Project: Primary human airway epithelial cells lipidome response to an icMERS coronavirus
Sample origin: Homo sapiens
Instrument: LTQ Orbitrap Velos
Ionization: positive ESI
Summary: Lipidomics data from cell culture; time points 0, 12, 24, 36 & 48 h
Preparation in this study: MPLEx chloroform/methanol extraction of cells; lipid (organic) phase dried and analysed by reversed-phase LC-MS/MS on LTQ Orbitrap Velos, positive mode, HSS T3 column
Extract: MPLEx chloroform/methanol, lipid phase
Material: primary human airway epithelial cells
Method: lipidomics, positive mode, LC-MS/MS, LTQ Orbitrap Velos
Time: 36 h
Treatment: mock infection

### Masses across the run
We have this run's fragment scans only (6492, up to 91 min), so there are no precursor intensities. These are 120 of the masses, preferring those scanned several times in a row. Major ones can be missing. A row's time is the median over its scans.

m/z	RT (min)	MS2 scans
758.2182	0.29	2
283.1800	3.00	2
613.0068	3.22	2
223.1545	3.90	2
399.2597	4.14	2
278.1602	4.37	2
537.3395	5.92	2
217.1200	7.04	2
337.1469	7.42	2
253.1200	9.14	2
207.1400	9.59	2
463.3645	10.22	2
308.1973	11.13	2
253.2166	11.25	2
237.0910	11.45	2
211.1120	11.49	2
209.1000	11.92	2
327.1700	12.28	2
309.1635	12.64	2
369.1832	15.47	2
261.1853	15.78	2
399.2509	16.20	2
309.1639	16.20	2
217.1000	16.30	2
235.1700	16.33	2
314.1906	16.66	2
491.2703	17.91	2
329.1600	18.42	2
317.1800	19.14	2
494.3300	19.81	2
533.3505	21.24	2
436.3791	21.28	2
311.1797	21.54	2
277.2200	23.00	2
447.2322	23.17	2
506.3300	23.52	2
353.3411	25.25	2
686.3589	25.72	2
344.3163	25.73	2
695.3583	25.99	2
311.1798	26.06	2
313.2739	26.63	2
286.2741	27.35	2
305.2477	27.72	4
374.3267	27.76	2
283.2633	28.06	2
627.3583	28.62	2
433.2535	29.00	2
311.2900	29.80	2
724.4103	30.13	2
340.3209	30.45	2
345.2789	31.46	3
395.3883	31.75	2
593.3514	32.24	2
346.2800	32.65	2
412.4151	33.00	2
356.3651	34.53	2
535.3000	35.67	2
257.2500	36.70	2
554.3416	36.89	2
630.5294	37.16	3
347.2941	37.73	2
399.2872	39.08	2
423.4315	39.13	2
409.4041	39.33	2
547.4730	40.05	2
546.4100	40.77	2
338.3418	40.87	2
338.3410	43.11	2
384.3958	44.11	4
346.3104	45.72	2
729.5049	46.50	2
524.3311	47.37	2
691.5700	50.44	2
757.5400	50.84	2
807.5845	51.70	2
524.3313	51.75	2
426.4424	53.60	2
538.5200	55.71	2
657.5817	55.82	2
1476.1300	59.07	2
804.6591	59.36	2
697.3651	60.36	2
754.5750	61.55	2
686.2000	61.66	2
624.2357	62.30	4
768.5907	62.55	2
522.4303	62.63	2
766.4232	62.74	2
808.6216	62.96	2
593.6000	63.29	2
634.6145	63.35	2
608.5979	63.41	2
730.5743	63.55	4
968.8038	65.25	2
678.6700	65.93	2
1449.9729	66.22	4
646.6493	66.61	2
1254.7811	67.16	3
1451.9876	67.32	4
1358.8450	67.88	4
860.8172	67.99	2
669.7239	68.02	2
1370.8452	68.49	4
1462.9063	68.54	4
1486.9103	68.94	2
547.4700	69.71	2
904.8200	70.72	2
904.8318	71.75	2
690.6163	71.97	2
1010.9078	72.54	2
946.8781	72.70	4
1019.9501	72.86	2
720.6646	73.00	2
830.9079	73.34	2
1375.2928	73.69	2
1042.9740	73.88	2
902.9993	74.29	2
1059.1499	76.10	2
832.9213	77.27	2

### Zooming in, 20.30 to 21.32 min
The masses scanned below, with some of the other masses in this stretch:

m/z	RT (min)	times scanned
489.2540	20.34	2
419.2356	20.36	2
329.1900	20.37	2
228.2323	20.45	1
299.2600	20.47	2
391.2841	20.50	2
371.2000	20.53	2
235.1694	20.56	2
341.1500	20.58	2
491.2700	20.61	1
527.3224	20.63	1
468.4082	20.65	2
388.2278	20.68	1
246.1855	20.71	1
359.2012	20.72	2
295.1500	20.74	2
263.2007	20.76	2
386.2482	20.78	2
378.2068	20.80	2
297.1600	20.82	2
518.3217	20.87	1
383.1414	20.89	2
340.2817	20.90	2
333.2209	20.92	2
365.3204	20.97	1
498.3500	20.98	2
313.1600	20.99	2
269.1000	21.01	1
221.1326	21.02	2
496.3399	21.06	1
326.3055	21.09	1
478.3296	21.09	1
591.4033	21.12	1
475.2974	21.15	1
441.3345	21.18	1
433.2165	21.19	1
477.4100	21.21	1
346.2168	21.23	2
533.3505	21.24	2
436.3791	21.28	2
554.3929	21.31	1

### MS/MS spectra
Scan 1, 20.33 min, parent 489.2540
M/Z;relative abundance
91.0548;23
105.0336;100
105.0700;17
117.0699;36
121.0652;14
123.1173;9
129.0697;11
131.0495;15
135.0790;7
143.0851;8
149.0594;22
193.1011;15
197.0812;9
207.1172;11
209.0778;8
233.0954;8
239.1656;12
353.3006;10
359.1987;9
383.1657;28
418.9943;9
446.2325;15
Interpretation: Fragments with one fitting formula: 143.0851 C11H11+, 129.0697 C10H9+, 123.1173 C9H15+, 121.0652 C8H9O+, 117.0699 C9H9+, 105.0700 C8H9+, 91.0548 C7H7+. Possible markers: 91.0548 (benzyl or tropylium). Formula: undetermined. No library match.

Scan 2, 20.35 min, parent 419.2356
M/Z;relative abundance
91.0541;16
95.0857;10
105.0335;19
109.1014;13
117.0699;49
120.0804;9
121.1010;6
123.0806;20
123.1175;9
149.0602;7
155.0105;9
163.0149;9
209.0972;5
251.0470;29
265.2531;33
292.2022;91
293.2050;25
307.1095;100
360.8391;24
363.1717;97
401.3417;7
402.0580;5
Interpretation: Fragments with one fitting formula: 123.1175 C9H15+, 123.0806 C8H11O+, 121.1010 C9H13+, 120.0804 C8H10N+, 117.0699 C9H9+, 109.1014 C8H13+, 95.0857 C7H11+, 91.0541 C7H7+. Possible markers: 91.0541 (benzyl or tropylium). Formula: undetermined. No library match.

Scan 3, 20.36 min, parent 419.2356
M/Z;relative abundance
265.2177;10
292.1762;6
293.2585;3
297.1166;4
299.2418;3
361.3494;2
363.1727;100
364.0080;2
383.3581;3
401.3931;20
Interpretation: Tentative composition C24H36O4P+. Possibly formed in the source.
Peaks: 363.1727 = C20H28O4P+

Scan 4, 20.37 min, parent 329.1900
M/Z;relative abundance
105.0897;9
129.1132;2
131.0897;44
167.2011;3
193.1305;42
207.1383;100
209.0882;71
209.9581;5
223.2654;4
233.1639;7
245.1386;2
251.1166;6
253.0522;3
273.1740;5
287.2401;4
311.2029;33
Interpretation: Tentative composition C24H25O+. A better scan would help confirm this. Some main peaks are unassigned, so the spectrum may be mixed.

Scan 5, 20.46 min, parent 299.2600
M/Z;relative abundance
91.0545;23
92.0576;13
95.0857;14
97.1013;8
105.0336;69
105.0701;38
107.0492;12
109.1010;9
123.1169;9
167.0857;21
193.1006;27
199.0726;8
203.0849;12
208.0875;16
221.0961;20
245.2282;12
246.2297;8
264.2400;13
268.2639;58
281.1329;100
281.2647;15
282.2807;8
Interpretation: Neutral losses: 3 H2O to 245.2282. Fragments with one fitting formula: 123.1169 C9H15+, 97.1013 C7H13+, 95.0857 C7H11+, 91.0545 C7H7+. Possible markers: 91.0545 (benzyl or tropylium). Formula: undetermined. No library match.

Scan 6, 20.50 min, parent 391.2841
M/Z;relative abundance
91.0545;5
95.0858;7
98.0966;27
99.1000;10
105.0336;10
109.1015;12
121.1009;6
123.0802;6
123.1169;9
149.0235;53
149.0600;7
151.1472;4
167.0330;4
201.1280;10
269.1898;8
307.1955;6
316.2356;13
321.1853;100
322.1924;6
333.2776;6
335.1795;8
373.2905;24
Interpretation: Tentative composition C24H39O4+. A better scan would help confirm this.

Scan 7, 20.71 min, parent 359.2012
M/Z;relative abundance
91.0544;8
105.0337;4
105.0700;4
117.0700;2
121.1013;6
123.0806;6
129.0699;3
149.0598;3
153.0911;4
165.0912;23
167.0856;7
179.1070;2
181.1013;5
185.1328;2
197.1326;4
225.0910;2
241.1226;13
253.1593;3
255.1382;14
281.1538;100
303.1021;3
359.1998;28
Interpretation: Neutral losses: C6H6 to 281.1538. Candidate ion formulas, none certain: C25H27O2+, score 0.74. Under C25H27O2+: fragment formulas: 281.1538 C19H21O2+, 255.1382 C17H19O2+, 241.1226 C16H17O2+, 197.1326 C15H17+, 181.1013 C14H13+, 167.0856 C13H11+, 165.0912 C10H13O2+, 123.0806 C8H11O+, 121.1013 C9H13+, 91.0544 C7H7+. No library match.

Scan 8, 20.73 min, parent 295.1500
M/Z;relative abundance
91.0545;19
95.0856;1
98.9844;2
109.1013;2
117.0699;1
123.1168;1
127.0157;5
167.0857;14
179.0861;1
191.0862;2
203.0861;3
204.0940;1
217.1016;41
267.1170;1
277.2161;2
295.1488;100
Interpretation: Tentative composition C23H19+.
Peaks: 295.1488 = precursor | 217.1016 = C17H13+ | 203.0861 = C16H11+ | 191.0862 = C15H11+ | 167.0857 = C13H11+ | 91.0545 = C7H7+

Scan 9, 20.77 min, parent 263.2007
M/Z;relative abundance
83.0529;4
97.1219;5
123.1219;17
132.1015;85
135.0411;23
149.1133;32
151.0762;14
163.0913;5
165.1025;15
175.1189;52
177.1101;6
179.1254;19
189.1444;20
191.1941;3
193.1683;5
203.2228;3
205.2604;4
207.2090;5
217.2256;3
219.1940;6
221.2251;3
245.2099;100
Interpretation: Ion formula C17H27O2+; adduct and structure open. A better scan would help confirm this. Some main peaks are unassigned, so the spectrum may be mixed.

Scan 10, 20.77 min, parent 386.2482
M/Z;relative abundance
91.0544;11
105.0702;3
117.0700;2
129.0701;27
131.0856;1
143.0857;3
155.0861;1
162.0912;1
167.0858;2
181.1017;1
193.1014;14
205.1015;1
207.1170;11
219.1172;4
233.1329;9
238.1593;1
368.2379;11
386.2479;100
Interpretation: C27H32NO+; most likely C27H31NO as [M+H]+. No structure assigned.
Possible structures for C27H31NO [M+H]+ (probability): 1-(4,4-diphenylbutyl)-4-phenylpiperidin-4-ol, OC1(c2ccccc2)CCN(CCCC(c2ccccc2)c2ccccc2)CC1, p=0.16 | diphenyl-[1-(3-phenylpropyl)piperidin-4-yl]methanol, OC(c1ccccc1)(c1ccccc1)C1CCN(CCCc2ccccc2)CC1, p=0.08 | CC(NCCCC1c2ccccc2CCc2ccccc21)C(O)c1ccccc1, p=0.03 | none of these, p=0.73
Peaks: 386.2479 = precursor | 368.2379 = C27H30N+ | 233.1329 = C18H17+ | 219.1172 = C17H15+ | 207.1170 = C16H15+ | 193.1014 = C15H13+ | 167.0858 = C13H11+ | 143.0857 = C11H11+ | 131.0856 = C10H11+ | 129.0701 = C10H9+ | 117.0700 = C9H9+ | 105.0702 = C8H9+ | 91.0544 = C7H7+

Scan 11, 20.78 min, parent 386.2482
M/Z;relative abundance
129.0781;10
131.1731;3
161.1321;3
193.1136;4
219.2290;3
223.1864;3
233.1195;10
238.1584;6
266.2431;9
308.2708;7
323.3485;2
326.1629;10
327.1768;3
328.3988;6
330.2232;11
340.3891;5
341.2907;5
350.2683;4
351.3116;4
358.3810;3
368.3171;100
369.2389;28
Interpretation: Ion formula C27H32NO+; adduct and structure open. A better scan would help confirm this.

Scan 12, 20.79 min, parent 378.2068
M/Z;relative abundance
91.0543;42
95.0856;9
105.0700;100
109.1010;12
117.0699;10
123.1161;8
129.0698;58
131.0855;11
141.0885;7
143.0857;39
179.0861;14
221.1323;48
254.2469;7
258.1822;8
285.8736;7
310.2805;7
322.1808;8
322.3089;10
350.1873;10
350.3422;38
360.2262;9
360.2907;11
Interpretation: Tentative composition C24H28NO3+.
Peaks: 350.1873 = C23H26O3+• | 322.1808 = C21H24NO2+ | 221.1323 = C17H17+ | 179.0861 = C14H11+ | 143.0857 = C11H11+ | 131.0855 = C10H11+ | 129.0698 = C10H9+ | 123.1161 = C9H15+ | 117.0699 = C9H9+ | 109.1010 = C8H13+ | 105.0700 = C8H9+ | 95.0856 = C7H11+ | 91.0543 = C7H7+

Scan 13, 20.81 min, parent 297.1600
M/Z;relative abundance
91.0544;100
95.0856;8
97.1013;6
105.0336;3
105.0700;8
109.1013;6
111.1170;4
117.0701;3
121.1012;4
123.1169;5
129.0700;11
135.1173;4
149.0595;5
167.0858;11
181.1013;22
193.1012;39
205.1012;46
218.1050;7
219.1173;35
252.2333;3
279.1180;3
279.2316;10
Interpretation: Candidate ion formulas, none certain: C18H21N2O2+, score 0.68. Top candidate: [M+H]+ of C18H20N2O2. Under C18H21N2O2+: peaks explained: 219.1173 C17H15+, 205.1012 C16H13+, 193.1012 C15H13+, 181.1013 C14H13+, 167.0858 C13H11+, 149.0595 C9H9O2+, 129.0700 C10H9+, 123.1169 C9H15+, 109.1013 C8H13+, 105.0700 C8H9+, 97.1013 C7H13+, 95.0856 C7H11+, 91.0544 C7H7+. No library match.

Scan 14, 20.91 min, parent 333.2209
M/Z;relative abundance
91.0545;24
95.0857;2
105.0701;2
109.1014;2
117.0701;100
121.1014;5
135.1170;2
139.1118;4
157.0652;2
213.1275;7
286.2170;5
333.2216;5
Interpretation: Candidate ion formulas, none certain: C24H29O+, score 0.87. Under C24H29O+: fragments: 213.1275 C15H17O+, 139.1118 C9H15O+, 121.1014 C9H13+, 117.0701 C9H9+, 91.0545 C7H7+. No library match.

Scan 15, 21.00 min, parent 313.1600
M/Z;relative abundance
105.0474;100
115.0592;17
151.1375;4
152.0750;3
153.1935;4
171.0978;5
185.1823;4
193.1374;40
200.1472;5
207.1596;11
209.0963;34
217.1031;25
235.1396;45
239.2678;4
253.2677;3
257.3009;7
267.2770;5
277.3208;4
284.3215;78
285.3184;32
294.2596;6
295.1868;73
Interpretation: Ion formula C23H21O+; adduct and structure open. A better scan would help confirm this. Some main peaks are unassigned, so the spectrum may be mixed.

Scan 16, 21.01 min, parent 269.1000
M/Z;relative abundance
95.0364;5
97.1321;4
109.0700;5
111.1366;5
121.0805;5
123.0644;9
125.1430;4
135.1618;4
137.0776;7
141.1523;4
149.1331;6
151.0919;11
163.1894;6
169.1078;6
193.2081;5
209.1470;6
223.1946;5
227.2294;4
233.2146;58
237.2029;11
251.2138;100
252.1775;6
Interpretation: Fragments with one fitting formula: 169.1078 C7H13N4O+. Formula: undetermined. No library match.

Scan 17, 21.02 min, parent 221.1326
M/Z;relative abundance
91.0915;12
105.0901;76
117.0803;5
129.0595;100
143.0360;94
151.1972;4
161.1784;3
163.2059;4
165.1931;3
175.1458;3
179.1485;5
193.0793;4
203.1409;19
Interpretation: Ion formula C17H17+; adduct and structure open. A better scan would help confirm this. Some main peaks are unassigned, so the spectrum may be mixed.

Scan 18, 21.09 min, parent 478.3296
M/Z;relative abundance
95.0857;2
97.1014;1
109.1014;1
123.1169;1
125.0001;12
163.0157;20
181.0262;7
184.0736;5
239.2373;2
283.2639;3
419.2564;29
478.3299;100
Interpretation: Probably LPC O-16:2, C24H48NO6P, as [M+H]+.
Peaks: 478.3299 = precursor | 419.2564 = C21H40O6P+ | 283.2639 = C18H35O2+ | 239.2373 = C16H31O+ | 184.0736 = C5H15NO4P+ | 181.0262 = C5H10O5P+ | 163.0157 = C5H8O4P+ | 125.0001 = C2H6O4P+ | 109.1014 = C8H13+ | 95.0857 = C7H11+

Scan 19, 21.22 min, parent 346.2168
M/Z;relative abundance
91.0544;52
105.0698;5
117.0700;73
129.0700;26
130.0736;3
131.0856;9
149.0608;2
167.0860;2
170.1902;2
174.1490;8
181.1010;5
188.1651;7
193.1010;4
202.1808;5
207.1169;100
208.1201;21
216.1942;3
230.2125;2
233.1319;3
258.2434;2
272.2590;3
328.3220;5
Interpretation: Tentative composition C24H28NO+.
Peaks: 207.1169 = C16H15+ | 193.1010 = C15H13+ | 181.1010 = C14H13+ | 131.0856 = C10H11+ | 129.0700 = C10H9+ | 117.0700 = C9H9+ | 105.0698 = C8H9+ | 91.0544 = C7H7+

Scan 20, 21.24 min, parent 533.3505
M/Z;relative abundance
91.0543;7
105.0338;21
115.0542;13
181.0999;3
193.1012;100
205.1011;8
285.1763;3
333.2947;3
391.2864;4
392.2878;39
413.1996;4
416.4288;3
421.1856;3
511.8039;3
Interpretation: Fragments with one fitting formula: 115.0542 C9H7+, 91.0543 C7H7+. Formula: undetermined. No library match.

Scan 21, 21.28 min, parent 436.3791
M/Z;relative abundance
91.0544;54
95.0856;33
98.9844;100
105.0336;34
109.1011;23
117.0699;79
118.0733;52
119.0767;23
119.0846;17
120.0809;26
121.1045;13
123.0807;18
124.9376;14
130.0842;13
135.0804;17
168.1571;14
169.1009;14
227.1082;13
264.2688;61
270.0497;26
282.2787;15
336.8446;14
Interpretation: Tentative composition C27H50NO3+.
Possible structures for C27H46O3 [M+NH4]+ (probability): cholest-5-ene-3beta,7alpha,26-triol, CC(CO)CCCC(C)C1CCC2C3C(O)C=C4CC(O)CCC4(C)C3CCC12C, p=0.10 | none of these, p=0.90
Peaks: 282.2787 = C18H36NO+ | 264.2688 = C18H34N+ | 169.1009 = C13H13+ | 135.0804 = C9H11O+ | 123.0807 = C8H11O+ | 120.0809 = C8H10N+ | 117.0699 = C9H9+ | 109.1011 = C8H13+ | 105.0336 = C7H5O+ | 95.0856 = C7H11+ | 91.0544 = C7H7+

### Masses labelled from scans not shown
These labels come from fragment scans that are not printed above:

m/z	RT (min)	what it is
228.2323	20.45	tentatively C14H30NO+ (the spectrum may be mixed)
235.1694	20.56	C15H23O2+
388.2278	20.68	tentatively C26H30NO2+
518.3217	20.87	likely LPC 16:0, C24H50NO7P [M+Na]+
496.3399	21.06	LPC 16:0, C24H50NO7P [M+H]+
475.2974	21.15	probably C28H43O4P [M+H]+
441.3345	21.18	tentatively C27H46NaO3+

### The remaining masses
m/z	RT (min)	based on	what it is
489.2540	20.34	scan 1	unknown
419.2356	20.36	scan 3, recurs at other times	tentatively C24H36O4P+ (perhaps background, or a peak's tail)
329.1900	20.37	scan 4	tentatively C24H25O+ (the spectrum may be mixed)
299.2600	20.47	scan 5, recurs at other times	unknown (perhaps background, or a peak's tail)
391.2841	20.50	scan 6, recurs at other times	tentatively C24H39O4+ (perhaps background, or a peak's tail)
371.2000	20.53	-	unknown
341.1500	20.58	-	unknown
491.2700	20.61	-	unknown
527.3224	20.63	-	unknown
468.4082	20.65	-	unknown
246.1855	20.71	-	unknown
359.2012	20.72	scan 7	unknown
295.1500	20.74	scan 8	tentatively C23H19+
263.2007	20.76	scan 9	probably C17H27O2+ (the spectrum may be mixed)
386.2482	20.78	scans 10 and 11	probably C27H31NO [M+H]+
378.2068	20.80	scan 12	tentatively C24H28NO3+
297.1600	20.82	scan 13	unknown
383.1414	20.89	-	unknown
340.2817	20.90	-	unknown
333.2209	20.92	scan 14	unknown
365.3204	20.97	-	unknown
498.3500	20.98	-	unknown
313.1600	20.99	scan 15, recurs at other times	probably C23H21O+ (the spectrum may be mixed) (perhaps background, or a peak's tail)
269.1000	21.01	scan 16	unknown
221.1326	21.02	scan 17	probably C17H17+ (the spectrum may be mixed)
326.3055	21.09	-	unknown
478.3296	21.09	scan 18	likely LPC O-16:2, C24H48NO6P [M+H]+
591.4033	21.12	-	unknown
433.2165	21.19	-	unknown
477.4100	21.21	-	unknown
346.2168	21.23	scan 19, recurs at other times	tentatively C24H28NO+ (perhaps background, or a peak's tail)
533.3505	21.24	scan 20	unknown
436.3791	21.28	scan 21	tentatively C27H50NO3+
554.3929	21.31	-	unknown